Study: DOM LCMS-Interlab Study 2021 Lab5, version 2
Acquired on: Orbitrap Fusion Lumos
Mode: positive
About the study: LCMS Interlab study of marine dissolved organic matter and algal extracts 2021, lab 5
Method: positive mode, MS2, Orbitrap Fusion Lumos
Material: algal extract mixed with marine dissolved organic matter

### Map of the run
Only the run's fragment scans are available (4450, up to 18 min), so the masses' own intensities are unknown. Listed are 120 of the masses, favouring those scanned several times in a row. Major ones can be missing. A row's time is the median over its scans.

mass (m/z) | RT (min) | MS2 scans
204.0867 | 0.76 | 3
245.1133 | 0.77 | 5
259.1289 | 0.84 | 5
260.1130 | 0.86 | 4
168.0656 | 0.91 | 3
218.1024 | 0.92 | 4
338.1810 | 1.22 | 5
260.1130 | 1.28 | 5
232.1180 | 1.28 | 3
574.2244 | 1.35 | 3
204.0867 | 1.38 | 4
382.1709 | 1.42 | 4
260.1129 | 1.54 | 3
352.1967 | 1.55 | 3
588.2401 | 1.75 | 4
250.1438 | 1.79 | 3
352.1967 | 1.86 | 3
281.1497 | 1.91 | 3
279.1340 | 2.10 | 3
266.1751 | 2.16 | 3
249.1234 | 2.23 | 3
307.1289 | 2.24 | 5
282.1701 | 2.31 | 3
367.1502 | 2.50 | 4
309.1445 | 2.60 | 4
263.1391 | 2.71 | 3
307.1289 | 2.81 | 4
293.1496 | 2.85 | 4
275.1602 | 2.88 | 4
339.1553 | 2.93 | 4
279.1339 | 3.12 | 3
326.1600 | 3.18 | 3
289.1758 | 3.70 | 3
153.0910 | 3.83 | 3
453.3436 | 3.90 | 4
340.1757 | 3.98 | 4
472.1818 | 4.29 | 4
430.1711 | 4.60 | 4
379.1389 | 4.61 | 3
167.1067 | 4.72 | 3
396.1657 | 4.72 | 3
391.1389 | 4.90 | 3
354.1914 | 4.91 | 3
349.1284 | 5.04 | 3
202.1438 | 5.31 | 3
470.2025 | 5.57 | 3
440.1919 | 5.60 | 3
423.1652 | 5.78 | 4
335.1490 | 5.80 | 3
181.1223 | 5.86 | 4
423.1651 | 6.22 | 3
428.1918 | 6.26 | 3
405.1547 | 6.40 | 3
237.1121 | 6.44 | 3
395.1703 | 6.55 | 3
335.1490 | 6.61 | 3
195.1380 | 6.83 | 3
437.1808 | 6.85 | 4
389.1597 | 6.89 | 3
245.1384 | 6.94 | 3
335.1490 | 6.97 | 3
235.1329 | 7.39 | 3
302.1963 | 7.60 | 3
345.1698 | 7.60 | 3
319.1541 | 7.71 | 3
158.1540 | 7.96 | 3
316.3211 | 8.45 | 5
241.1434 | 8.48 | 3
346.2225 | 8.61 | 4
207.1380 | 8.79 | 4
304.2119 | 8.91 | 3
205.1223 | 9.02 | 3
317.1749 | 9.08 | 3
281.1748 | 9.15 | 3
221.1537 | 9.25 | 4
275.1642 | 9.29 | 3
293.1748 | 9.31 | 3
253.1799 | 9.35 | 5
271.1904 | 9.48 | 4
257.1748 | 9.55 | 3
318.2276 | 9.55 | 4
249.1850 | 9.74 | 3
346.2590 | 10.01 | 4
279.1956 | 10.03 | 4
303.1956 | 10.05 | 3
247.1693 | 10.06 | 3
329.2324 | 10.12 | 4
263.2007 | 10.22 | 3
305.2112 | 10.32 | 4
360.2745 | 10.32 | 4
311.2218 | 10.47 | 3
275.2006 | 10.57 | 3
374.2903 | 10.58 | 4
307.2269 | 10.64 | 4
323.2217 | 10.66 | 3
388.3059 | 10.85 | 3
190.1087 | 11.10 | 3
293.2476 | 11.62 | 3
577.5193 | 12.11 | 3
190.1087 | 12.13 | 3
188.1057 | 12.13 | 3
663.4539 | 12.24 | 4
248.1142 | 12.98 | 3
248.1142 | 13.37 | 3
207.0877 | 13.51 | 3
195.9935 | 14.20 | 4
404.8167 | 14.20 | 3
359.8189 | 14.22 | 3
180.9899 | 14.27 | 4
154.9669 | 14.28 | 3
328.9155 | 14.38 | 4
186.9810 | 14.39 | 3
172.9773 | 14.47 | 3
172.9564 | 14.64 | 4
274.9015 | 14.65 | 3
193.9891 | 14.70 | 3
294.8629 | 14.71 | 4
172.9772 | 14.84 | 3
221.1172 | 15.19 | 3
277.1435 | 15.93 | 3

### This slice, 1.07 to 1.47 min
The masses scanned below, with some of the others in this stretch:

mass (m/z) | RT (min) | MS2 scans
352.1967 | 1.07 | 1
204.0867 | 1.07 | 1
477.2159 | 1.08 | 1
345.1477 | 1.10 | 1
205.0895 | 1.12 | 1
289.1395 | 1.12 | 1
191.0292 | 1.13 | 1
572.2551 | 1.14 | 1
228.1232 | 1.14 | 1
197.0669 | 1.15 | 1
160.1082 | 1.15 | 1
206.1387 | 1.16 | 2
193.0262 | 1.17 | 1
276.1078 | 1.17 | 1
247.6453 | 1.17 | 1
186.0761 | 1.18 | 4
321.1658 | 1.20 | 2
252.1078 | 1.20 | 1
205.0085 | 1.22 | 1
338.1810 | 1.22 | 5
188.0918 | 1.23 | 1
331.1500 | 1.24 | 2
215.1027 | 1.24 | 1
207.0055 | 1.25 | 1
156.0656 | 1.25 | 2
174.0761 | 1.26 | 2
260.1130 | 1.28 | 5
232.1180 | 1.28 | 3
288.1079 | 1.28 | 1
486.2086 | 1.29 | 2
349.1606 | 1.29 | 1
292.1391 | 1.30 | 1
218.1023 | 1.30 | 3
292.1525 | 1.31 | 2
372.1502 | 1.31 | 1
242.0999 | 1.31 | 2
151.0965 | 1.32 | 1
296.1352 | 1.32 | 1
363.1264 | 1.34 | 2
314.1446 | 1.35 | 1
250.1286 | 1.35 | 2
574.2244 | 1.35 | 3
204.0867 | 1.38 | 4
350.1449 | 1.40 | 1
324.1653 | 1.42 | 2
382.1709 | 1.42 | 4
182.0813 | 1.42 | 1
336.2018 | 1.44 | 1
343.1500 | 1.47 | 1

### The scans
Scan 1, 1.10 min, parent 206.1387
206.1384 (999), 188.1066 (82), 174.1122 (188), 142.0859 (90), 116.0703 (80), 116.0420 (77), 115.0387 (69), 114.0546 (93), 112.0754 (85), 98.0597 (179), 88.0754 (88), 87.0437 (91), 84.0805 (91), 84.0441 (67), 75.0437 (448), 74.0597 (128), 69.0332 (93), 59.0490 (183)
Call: Composition C9H20NO4+; not identified further. Estimated probability 0.98.
Assigned peaks: 206.1384 precursor | 174.1122 C8H16NO3+ | 142.0859 C7H12NO2+ | 116.0703 C5H10NO2+ | 112.0754 C6H10NO+ | 98.0597 C5H8NO+ | 88.0754 C4H10NO+ | 87.0437 C4H7O2+ | 84.0805 C5H10N+ | 84.0441 C4H6NO+ | 75.0437 C3H7O2+ | 74.0597 C3H8NO+ | 69.0332 C4H5O+ | 59.0490 C3H7O+

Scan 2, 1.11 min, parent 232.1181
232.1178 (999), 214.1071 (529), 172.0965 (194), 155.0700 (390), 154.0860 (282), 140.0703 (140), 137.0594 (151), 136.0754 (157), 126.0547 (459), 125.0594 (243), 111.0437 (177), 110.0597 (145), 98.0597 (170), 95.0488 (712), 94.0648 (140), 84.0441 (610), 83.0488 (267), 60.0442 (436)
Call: Composition C10H18NO5+; not identified further. Estimated probability 1.00.
Assigned peaks: 232.1178 precursor | 214.1071 C10H16NO4+ | 172.0965 C8H14NO3+ | 155.0700 C8H11O3+ | 154.0860 C8H12NO2+ | 140.0703 C7H10NO2+ | 137.0594 C8H9O2+ | 136.0754 C8H10NO+ | 126.0547 C6H8NO2+ | 125.0594 C7H9O2+ | 111.0437 C6H7O2+ | 110.0597 C6H8NO+ | 98.0597 C5H8NO+ | 95.0488 C6H7O+ | 94.0648 C6H8N+ | 84.0441 C4H6NO+ | 83.0488 C5H7O+ | 60.0442 C2H6NO+

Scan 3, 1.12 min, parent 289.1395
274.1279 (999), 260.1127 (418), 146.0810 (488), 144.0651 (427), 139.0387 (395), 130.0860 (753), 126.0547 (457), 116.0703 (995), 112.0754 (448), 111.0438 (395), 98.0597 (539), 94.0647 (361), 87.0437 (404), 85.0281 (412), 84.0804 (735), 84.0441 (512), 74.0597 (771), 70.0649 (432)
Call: Tentative composition C12H21N2O6+. Estimated probability 0.86.
Assigned peaks: 260.1127 C11H18NO6+ | 146.0810 C6H12NO3+ | 144.0651 C6H10NO3+ | 139.0387 C7H7O3+ | 130.0860 C6H12NO2+ | 126.0547 C6H8NO2+ | 116.0703 C5H10NO2+ | 112.0754 C6H10NO+ | 111.0438 C6H7O2+ | 98.0597 C5H8NO+ | 94.0647 C6H8N+ | 87.0437 C4H7O2+ | 85.0281 C4H5O2+ | 84.0804 C5H10N+ | 84.0441 C4H6NO+ | 74.0597 C3H8NO+ | 70.0649 C4H8N+

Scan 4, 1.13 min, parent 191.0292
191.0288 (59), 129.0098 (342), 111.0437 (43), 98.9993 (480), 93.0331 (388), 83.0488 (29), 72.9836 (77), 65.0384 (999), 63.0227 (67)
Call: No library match. Ranked ion formulas (unconfirmed): C7H12O2PS+ 0.20; C8H12ClOS+ 0.10. Low-mass fragments fit 93.0331 C6H5O+.

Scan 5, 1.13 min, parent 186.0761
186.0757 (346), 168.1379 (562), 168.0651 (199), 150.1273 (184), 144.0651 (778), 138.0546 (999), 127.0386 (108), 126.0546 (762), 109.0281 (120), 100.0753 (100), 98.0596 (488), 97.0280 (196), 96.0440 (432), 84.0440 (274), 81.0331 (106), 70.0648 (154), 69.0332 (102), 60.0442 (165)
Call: Composition C8H12NO4+; not identified further. Estimated probability 1.00.
Assigned peaks: 186.0757 precursor | 168.0651 C8H10NO3+ | 144.0651 C6H10NO3+ | 138.0546 C7H8NO2+ | 127.0386 C6H7O3+ | 126.0546 C6H8NO2+ | 109.0281 C6H5O2+ | 100.0753 C5H10NO+ | 98.0596 C5H8NO+ | 97.0280 C5H5O2+ | 96.0440 C5H6NO+ | 84.0440 C4H6NO+ | 81.0331 C5H5O+ | 70.0648 C4H8N+ | 69.0332 C4H5O+ | 60.0442 C2H6NO+

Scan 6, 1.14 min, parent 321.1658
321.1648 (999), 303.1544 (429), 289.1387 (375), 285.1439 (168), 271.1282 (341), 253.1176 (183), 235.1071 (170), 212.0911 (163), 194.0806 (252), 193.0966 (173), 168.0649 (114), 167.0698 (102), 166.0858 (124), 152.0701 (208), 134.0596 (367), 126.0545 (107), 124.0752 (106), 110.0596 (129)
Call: Ion C13H25N2O7+, likely [M+H]+ of C13H24N2O7; structure open. Estimated probability 0.96.
Assigned peaks: 321.1648 precursor | 303.1544 C13H23N2O6+ | 289.1387 C12H21N2O6+ | 285.1439 C13H21N2O5+ | 271.1282 C12H19N2O5+ | 253.1176 C12H17N2O4+ | 235.1071 C12H15N2O3+ | 212.0911 C10H14NO4+ | 194.0806 C10H12NO3+ | 193.0966 C10H13N2O2+ | 168.0649 C8H10NO3+ | 167.0698 C9H11O3+ | 166.0858 C9H12NO2+ | 152.0701 C8H10NO2+ | 134.0596 C8H8NO+ | 126.0545 C6H8NO2+ | 124.0752 C7H10NO+ | 110.0596 C6H8NO+

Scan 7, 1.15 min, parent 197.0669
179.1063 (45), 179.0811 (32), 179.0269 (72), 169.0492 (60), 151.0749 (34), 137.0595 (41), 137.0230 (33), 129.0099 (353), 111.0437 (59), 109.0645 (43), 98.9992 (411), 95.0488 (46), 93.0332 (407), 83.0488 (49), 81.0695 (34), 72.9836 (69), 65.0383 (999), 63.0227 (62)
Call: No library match. No confident formula. Low-mass fragments fit 169.0492 C8H9O4+, 93.0332 C6H5O+, 65.0383 C5H5+, 63.0227 C5H3+.

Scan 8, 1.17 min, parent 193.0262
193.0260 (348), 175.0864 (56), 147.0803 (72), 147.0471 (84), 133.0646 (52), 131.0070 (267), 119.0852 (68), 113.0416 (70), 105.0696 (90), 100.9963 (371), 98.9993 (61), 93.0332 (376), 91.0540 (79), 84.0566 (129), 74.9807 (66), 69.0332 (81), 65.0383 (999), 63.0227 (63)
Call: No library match. No confident formula. Low-mass fragments fit 69.0332 C4H5O+, 65.0383 C5H5+, 63.0227 C5H3+.

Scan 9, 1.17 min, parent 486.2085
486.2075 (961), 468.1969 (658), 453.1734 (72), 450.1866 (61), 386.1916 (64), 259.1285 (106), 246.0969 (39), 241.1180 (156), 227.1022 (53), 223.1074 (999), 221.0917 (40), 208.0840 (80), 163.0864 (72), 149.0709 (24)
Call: Tentative composition C21H32N3O10+. Estimated probability 0.59.
Assigned peaks: 486.2075 precursor | 468.1969 C21H30N3O9+ | 450.1866 C21H28N3O8+ | 386.1916 C17H28N3O7+ | 259.1285 C11H19N2O5+ | 241.1180 C11H17N2O4+ | 227.1022 C10H15N2O4+ | 223.1074 C11H15N2O3+ | 221.0917 C11H13N2O3+ | 163.0864 C9H11N2O+

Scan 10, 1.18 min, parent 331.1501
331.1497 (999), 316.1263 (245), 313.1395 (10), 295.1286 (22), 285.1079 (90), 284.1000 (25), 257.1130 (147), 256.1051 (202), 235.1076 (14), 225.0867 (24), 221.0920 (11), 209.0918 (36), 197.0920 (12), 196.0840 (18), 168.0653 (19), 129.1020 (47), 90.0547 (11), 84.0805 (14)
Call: Ion C14H23N2O7+, likely [M+H]+ of C14H22N2O7; structure open. Estimated probability 0.99.
Assigned peaks: 331.1497 precursor | 316.1263 C13H20N2O7+• | 313.1395 C14H21N2O6+ | 295.1286 C14H19N2O5+ | 285.1079 C12H17N2O6+ | 284.1000 C12H16N2O6+• | 257.1130 C11H17N2O5+ | 256.1051 C11H16N2O5+• | 235.1076 C12H15N2O3+ | 225.0867 C10H13N2O4+ | 221.0920 C11H13N2O3+ | 209.0918 C10H13N2O3+ | 197.0920 C9H13N2O3+ | 168.0653 C8H10NO3+ | 129.1020 C6H13N2O+ | 90.0547 C3H8NO2+ | 84.0805 C5H10N+

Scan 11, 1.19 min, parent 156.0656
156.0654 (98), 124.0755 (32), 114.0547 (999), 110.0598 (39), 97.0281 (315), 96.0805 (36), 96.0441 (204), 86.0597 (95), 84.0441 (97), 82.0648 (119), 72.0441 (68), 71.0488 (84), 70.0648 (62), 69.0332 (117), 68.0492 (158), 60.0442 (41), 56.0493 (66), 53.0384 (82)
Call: Composition C7H10NO3+; not identified further. Estimated probability 0.99.
Assigned peaks: 156.0654 precursor | 114.0547 C5H8NO2+ | 97.0281 C5H5O2+ | 96.0441 C5H6NO+ | 86.0597 C4H8NO+ | 84.0441 C4H6NO+ | 82.0648 C5H8N+ | 72.0441 C3H6NO+ | 71.0488 C4H7O+ | 70.0648 C4H8N+ | 69.0332 C4H5O+ | 68.0492 C4H6N+ | 60.0442 C2H6NO+ | 56.0493 C3H6N+ | 53.0384 C4H5+

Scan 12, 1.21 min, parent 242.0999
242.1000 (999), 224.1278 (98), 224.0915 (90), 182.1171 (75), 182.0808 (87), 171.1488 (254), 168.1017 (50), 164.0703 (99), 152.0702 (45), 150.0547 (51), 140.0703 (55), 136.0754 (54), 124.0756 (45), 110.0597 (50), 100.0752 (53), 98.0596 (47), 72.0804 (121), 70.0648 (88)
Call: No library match. No confident formula. Low-mass fragments fit 100.0752 C5H10NO+, 98.0596 C5H8NO+, 72.0804 C4H10N+, 70.0648 C4H8N+. Possible markers: 70.0648 (proline immonium).

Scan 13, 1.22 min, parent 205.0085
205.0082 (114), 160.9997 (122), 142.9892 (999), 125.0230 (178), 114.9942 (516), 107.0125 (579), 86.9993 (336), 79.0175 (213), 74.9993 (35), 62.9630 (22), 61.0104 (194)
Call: Likely calcium adduct ion: CaC5H11NO3S+. Estimated probability 0.60.

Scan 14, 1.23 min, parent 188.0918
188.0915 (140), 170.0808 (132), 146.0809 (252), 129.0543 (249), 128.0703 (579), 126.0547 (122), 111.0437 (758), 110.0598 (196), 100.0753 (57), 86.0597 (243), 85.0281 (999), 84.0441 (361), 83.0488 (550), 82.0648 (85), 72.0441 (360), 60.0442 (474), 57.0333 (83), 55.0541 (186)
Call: Composition C8H14NO4+; not identified further. Estimated probability 1.00.
Assigned peaks: 188.0915 precursor | 170.0808 C8H12NO3+ | 146.0809 C6H12NO3+ | 129.0543 C6H9O3+ | 128.0703 C6H10NO2+ | 126.0547 C6H8NO2+ | 111.0437 C6H7O2+ | 110.0598 C6H8NO+ | 100.0753 C5H10NO+ | 86.0597 C4H8NO+ | 85.0281 C4H5O2+ | 84.0441 C4H6NO+ | 83.0488 C5H7O+ | 82.0648 C5H8N+ | 72.0441 C3H6NO+ | 60.0442 C2H6NO+ | 57.0333 C3H5O+ | 55.0541 C4H7+

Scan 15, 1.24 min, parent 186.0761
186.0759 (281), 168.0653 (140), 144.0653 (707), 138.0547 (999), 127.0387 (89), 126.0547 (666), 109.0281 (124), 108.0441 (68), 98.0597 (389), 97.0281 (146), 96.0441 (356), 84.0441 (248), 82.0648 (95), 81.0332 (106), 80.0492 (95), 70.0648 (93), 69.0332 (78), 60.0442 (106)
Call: Composition C8H12NO4+; not identified further. Estimated probability 1.00.
Assigned peaks: 186.0759 precursor | 168.0653 C8H10NO3+ | 144.0653 C6H10NO3+ | 138.0547 C7H8NO2+ | 127.0387 C6H7O3+ | 126.0547 C6H8NO2+ | 109.0281 C6H5O2+ | 108.0441 C6H6NO+ | 98.0597 C5H8NO+ | 97.0281 C5H5O2+ | 96.0441 C5H6NO+ | 84.0441 C4H6NO+ | 82.0648 C5H8N+ | 81.0332 C5H5O+ | 80.0492 C5H6N+ | 70.0648 C4H8N+ | 69.0332 C4H5O+ | 60.0442 C2H6NO+

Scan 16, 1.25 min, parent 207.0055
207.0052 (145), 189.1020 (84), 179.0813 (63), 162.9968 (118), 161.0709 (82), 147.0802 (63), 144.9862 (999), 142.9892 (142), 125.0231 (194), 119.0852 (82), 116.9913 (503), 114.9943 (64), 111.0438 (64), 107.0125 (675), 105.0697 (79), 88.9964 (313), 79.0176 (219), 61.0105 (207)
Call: Composition C8H8KO4+; not identified further. This ion alone may not settle the call.

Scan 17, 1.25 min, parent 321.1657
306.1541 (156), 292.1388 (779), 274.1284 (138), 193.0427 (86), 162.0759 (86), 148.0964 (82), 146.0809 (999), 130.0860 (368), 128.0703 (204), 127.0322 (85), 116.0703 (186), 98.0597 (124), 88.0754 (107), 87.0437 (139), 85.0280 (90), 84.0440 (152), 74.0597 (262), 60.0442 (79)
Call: Tentative composition C13H25N2O7+. Estimated probability 0.51.
Assigned peaks: 292.1388 C12H22NO7+ | 274.1284 C12H20NO6+ | 162.0759 C6H12NO4+ | 148.0964 C6H14NO3+ | 146.0809 C6H12NO3+ | 130.0860 C6H12NO2+ | 128.0703 C6H10NO2+ | 116.0703 C5H10NO2+ | 98.0597 C5H8NO+ | 88.0754 C4H10NO+ | 87.0437 C4H7O2+ | 85.0280 C4H5O2+ | 84.0440 C4H6NO+ | 74.0597 C3H8NO+ | 60.0442 C2H6NO+

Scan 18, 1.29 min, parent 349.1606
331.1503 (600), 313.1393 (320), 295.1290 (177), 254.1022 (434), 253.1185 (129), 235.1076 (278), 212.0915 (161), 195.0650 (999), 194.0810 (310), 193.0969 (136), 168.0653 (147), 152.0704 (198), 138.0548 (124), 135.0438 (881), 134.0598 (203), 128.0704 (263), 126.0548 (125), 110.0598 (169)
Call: Ion C14H25N2O8+, likely [M+H]+ of C14H24N2O8; structure open. Estimated probability 0.91.
Assigned peaks: 313.1393 C14H21N2O6+ | 295.1290 C14H19N2O5+ | 254.1022 C12H16NO5+ | 253.1185 C12H17N2O4+ | 235.1076 C12H15N2O3+ | 212.0915 C10H14NO4+ | 168.0653 C8H10NO3+ | 152.0704 C8H10NO2+ | 138.0548 C7H8NO2+ | 135.0438 C8H7O2+ | 134.0598 C8H8NO+ | 128.0704 C6H10NO2+ | 126.0548 C6H8NO2+ | 110.0598 C6H8NO+

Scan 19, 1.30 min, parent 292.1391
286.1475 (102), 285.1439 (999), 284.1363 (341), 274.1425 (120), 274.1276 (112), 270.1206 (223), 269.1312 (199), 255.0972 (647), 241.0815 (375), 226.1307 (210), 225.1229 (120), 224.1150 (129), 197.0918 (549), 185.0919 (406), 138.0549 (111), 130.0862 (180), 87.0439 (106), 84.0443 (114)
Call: Tentative composition C12H22NO7+. The call may need more than this one scan.

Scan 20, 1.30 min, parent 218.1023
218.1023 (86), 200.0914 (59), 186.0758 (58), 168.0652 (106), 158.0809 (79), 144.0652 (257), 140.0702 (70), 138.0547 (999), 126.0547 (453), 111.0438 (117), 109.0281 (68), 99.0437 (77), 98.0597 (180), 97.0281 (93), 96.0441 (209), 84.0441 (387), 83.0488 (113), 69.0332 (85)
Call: Composition C9H16NO5+; not identified further. Estimated probability 1.00.
Assigned peaks: 218.1023 precursor | 200.0914 C9H14NO4+ | 186.0758 C8H12NO4+ | 168.0652 C8H10NO3+ | 158.0809 C7H12NO3+ | 144.0652 C6H10NO3+ | 140.0702 C7H10NO2+ | 138.0547 C7H8NO2+ | 126.0547 C6H8NO2+ | 111.0438 C6H7O2+ | 109.0281 C6H5O2+ | 99.0437 C5H7O2+ | 98.0597 C5H8NO+ | 97.0281 C5H5O2+ | 96.0441 C5H6NO+ | 84.0441 C4H6NO+ | 83.0488 C5H7O+ | 69.0332 C4H5O+

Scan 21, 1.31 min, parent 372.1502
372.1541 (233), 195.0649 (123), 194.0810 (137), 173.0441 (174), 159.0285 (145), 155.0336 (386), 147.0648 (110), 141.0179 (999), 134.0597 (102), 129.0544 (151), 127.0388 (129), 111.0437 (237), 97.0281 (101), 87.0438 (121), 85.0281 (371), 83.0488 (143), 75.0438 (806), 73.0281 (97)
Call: [M+NH4]+ of C13H22O11; a weak lead is COC1OC(C(=O)O)C(OC2OC(C)C(O)C(O)C2O)C(O)C1O or something close to it. Estimated probability 0.51. Class: Organooxygen compounds.
Assigned peaks: 195.0649 C10H11O4+ | 194.0810 C10H12NO3+ | 173.0441 C7H9O5+ | 159.0285 C6H7O5+ | 155.0336 C7H7O4+ | 147.0648 C6H11O4+ | 141.0179 C6H5O4+ | 129.0544 C6H9O3+ | 127.0388 C6H7O3+ | 111.0437 C6H7O2+ | 97.0281 C5H5O2+ | 87.0438 C4H7O2+ | 85.0281 C4H5O2+ | 83.0488 C5H7O+ | 75.0438 C3H7O2+ | 73.0281 C3H5O2+

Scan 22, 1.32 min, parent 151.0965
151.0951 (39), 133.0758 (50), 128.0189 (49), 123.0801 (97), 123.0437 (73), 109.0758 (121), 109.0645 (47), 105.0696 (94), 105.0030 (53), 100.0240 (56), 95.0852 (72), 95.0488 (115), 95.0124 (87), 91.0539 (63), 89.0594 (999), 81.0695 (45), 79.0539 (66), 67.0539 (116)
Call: Likely Triethylene glycol, OCCOCCOCCO (C6H14O4, [M+H]+). Estimated probability 0.77. Class: Organooxygen compounds.
Structure candidates for C6H14O4 [M+H]+, most likely first: 0.77 Triethylene glycol, OCCOCCOCCO | 0.23 not listed
Assigned peaks: 151.0951 precursor | 89.0594 C4H9O2+ | 79.0539 C6H7+ | 67.0539 C5H7+

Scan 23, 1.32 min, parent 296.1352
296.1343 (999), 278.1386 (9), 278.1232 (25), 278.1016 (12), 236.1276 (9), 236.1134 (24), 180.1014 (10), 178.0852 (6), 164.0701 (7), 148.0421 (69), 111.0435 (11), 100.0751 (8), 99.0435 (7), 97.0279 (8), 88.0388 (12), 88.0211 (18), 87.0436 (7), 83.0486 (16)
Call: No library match. No confident formula. Precursor loses H2O to 278.1232, C2H4O2 to 236.1134. Low-mass fragments fit 111.0435 C6H7O2+, 100.0751 C5H10NO+, 99.0435 C5H7O2+, 97.0279 C5H5O2+, 88.0388 C3H6NO2+, 87.0436 C4H7O2+, 83.0486 C5H7O+.

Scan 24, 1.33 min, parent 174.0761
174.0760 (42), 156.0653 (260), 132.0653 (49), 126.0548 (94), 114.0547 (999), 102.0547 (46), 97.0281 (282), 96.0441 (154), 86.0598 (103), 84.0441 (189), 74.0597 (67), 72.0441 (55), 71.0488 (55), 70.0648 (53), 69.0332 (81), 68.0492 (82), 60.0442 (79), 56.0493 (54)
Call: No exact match. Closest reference: Glucosaminate, NC(C(=O)O)C(O)C(O)C(O)CO ([M+H-2H2O]+ 160.0604), shifted by +14.0157 (+CH2). Ion formula C7H12NO4+. Treat the relationship as a lead only.
Assigned peaks: 174.0760 precursor | 156.0653 C7H10NO3+ | 132.0653 C5H10NO3+ | 126.0548 C6H8NO2+ | 114.0547 C5H8NO2+ | 102.0547 C4H8NO2+ | 97.0281 C5H5O2+ | 96.0441 C5H6NO+ | 86.0598 C4H8NO+ | 84.0441 C4H6NO+ | 74.0597 C3H8NO+ | 72.0441 C3H6NO+ | 71.0488 C4H7O+ | 70.0648 C4H8N+ | 69.0332 C4H5O+ | 68.0492 C4H6N+ | 60.0442 C2H6NO+ | 56.0493 C3H6N+

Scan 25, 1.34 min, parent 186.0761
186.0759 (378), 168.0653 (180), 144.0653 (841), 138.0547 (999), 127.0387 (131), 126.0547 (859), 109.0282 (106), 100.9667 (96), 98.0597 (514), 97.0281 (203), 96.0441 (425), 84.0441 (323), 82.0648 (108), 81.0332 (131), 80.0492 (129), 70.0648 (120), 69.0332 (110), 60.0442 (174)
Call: Composition C8H12NO4+; not identified further. Estimated probability 1.00.
Assigned peaks: 186.0759 precursor | 168.0653 C8H10NO3+ | 144.0653 C6H10NO3+ | 138.0547 C7H8NO2+ | 127.0387 C6H7O3+ | 126.0547 C6H8NO2+ | 109.0282 C6H5O2+ | 98.0597 C5H8NO+ | 97.0281 C5H5O2+ | 96.0441 C5H6NO+ | 84.0441 C4H6NO+ | 82.0648 C5H8N+ | 81.0332 C5H5O+ | 80.0492 C5H6N+ | 70.0648 C4H8N+ | 69.0332 C4H5O+ | 60.0442 C2H6NO+

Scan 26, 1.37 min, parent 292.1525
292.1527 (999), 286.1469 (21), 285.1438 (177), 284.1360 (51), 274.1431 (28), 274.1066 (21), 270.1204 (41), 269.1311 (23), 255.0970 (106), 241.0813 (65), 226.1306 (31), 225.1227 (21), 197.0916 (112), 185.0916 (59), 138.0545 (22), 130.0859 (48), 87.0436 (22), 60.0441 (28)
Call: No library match. No confident formula. Low-mass fragments fit 138.0545 C7H8NO2+, 130.0859 C6H12NO2+, 87.0436 C4H7O2+, 60.0441 C2H6NO+.

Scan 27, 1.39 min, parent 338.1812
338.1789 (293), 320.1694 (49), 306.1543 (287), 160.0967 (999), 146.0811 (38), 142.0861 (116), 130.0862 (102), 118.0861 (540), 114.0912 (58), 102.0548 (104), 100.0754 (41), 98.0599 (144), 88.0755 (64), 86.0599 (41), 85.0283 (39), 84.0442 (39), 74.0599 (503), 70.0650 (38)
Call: Composition C14H28NO8+; not identified further. Estimated probability 1.00. Class: Organooxygen compounds.
Assigned peaks: 338.1789 precursor | 320.1694 C14H26NO7+ | 306.1543 C13H24NO7+ | 160.0967 C7H14NO3+ | 142.0861 C7H12NO2+ | 130.0862 C6H12NO2+ | 118.0861 C5H12NO2+ | 114.0912 C6H12NO+ | 102.0548 C4H8NO2+ | 100.0754 C5H10NO+ | 98.0599 C5H8NO+ | 88.0755 C4H10NO+ | 86.0599 C4H8NO+ | 74.0599 C3H8NO+

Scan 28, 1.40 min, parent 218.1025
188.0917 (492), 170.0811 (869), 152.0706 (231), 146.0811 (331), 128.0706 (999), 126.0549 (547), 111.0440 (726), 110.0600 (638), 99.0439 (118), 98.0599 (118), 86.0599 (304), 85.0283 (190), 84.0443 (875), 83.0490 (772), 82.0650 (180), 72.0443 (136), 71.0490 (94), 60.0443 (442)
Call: Composition C9H16NO5+; not identified further. Possibly formed in the source. Estimated probability 1.00.
Assigned peaks: 188.0917 C8H14NO4+ | 170.0811 C8H12NO3+ | 152.0706 C8H10NO2+ | 146.0811 C6H12NO3+ | 128.0706 C6H10NO2+ | 126.0549 C6H8NO2+ | 111.0440 C6H7O2+ | 110.0600 C6H8NO+ | 99.0439 C5H7O2+ | 98.0599 C5H8NO+ | 86.0599 C4H8NO+ | 85.0283 C4H5O2+ | 84.0443 C4H6NO+ | 83.0490 C5H7O+ | 82.0650 C5H8N+ | 72.0443 C3H6NO+ | 71.0490 C4H7O+ | 60.0443 C2H6NO+

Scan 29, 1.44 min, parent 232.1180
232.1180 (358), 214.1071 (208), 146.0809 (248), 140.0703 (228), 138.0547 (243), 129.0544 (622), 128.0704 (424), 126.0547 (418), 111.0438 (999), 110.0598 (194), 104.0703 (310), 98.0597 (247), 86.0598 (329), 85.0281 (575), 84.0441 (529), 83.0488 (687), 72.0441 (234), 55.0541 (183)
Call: Composition C10H18NO5+; not identified further. Estimated probability 1.00.
Assigned peaks: 232.1180 precursor | 214.1071 C10H16NO4+ | 146.0809 C6H12NO3+ | 140.0703 C7H10NO2+ | 138.0547 C7H8NO2+ | 129.0544 C6H9O3+ | 128.0704 C6H10NO2+ | 126.0547 C6H8NO2+ | 111.0438 C6H7O2+ | 110.0598 C6H8NO+ | 104.0703 C4H10NO2+ | 98.0597 C5H8NO+ | 86.0598 C4H8NO+ | 85.0281 C4H5O2+ | 84.0441 C4H6NO+ | 83.0488 C5H7O+ | 72.0441 C3H6NO+ | 55.0541 C4H7+

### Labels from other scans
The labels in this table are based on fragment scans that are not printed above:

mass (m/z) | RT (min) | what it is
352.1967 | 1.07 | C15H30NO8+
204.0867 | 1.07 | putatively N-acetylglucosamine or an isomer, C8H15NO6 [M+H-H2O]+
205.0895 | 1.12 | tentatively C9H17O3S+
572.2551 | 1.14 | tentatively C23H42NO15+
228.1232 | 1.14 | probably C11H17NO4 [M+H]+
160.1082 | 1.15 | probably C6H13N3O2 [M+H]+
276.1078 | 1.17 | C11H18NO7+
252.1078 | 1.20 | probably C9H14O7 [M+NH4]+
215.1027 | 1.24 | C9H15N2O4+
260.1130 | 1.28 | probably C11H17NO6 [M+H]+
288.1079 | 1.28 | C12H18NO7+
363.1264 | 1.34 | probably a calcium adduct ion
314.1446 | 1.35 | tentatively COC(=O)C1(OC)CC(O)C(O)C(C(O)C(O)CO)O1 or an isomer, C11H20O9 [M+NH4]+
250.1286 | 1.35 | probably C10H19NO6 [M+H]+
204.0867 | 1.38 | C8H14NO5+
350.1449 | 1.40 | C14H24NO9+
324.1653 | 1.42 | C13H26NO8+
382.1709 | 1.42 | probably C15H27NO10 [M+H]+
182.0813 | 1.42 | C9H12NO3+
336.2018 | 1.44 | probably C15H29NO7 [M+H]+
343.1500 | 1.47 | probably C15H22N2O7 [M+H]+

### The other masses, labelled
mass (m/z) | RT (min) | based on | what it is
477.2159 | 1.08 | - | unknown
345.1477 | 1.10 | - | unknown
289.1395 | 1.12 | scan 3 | tentatively C12H21N2O6+
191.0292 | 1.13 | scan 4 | unknown
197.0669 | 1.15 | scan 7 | unknown
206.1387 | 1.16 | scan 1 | C9H20NO4+
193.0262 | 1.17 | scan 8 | unknown
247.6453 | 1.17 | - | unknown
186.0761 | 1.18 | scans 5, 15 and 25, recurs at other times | C8H12NO4+ (perhaps background, or a peak's tail)
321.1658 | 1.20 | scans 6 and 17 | probably C13H24N2O7 [M+H]+
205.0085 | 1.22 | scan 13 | probably a calcium adduct ion
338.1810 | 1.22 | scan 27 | C14H28NO8+
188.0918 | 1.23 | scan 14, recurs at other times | C8H14NO4+ (perhaps background, or a peak's tail)
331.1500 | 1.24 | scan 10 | probably C14H22N2O7 [M+H]+
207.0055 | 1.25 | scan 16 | probably C8H8KO4+
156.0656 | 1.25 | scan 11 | C7H10NO3+
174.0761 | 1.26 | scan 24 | C7H12NO4+
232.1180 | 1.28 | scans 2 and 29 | C10H18NO5+
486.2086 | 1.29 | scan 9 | tentatively C21H32N3O10+
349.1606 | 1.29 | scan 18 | probably C14H24N2O8 [M+H]+
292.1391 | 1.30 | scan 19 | tentatively C12H22NO7+
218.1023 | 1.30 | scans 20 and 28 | C9H16NO5+
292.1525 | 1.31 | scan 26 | unknown
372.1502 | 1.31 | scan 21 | tentatively COC1OC(C(=O)O)C(OC2OC(C)C(O)C(O)C2O)C(O)C1O or an isomer, C13H22O11 [M+NH4]+
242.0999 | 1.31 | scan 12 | unknown
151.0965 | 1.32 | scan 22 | likely Triethylene glycol, C6H14O4 [M+H]+, usually a lab contaminant
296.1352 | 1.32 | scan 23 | unknown
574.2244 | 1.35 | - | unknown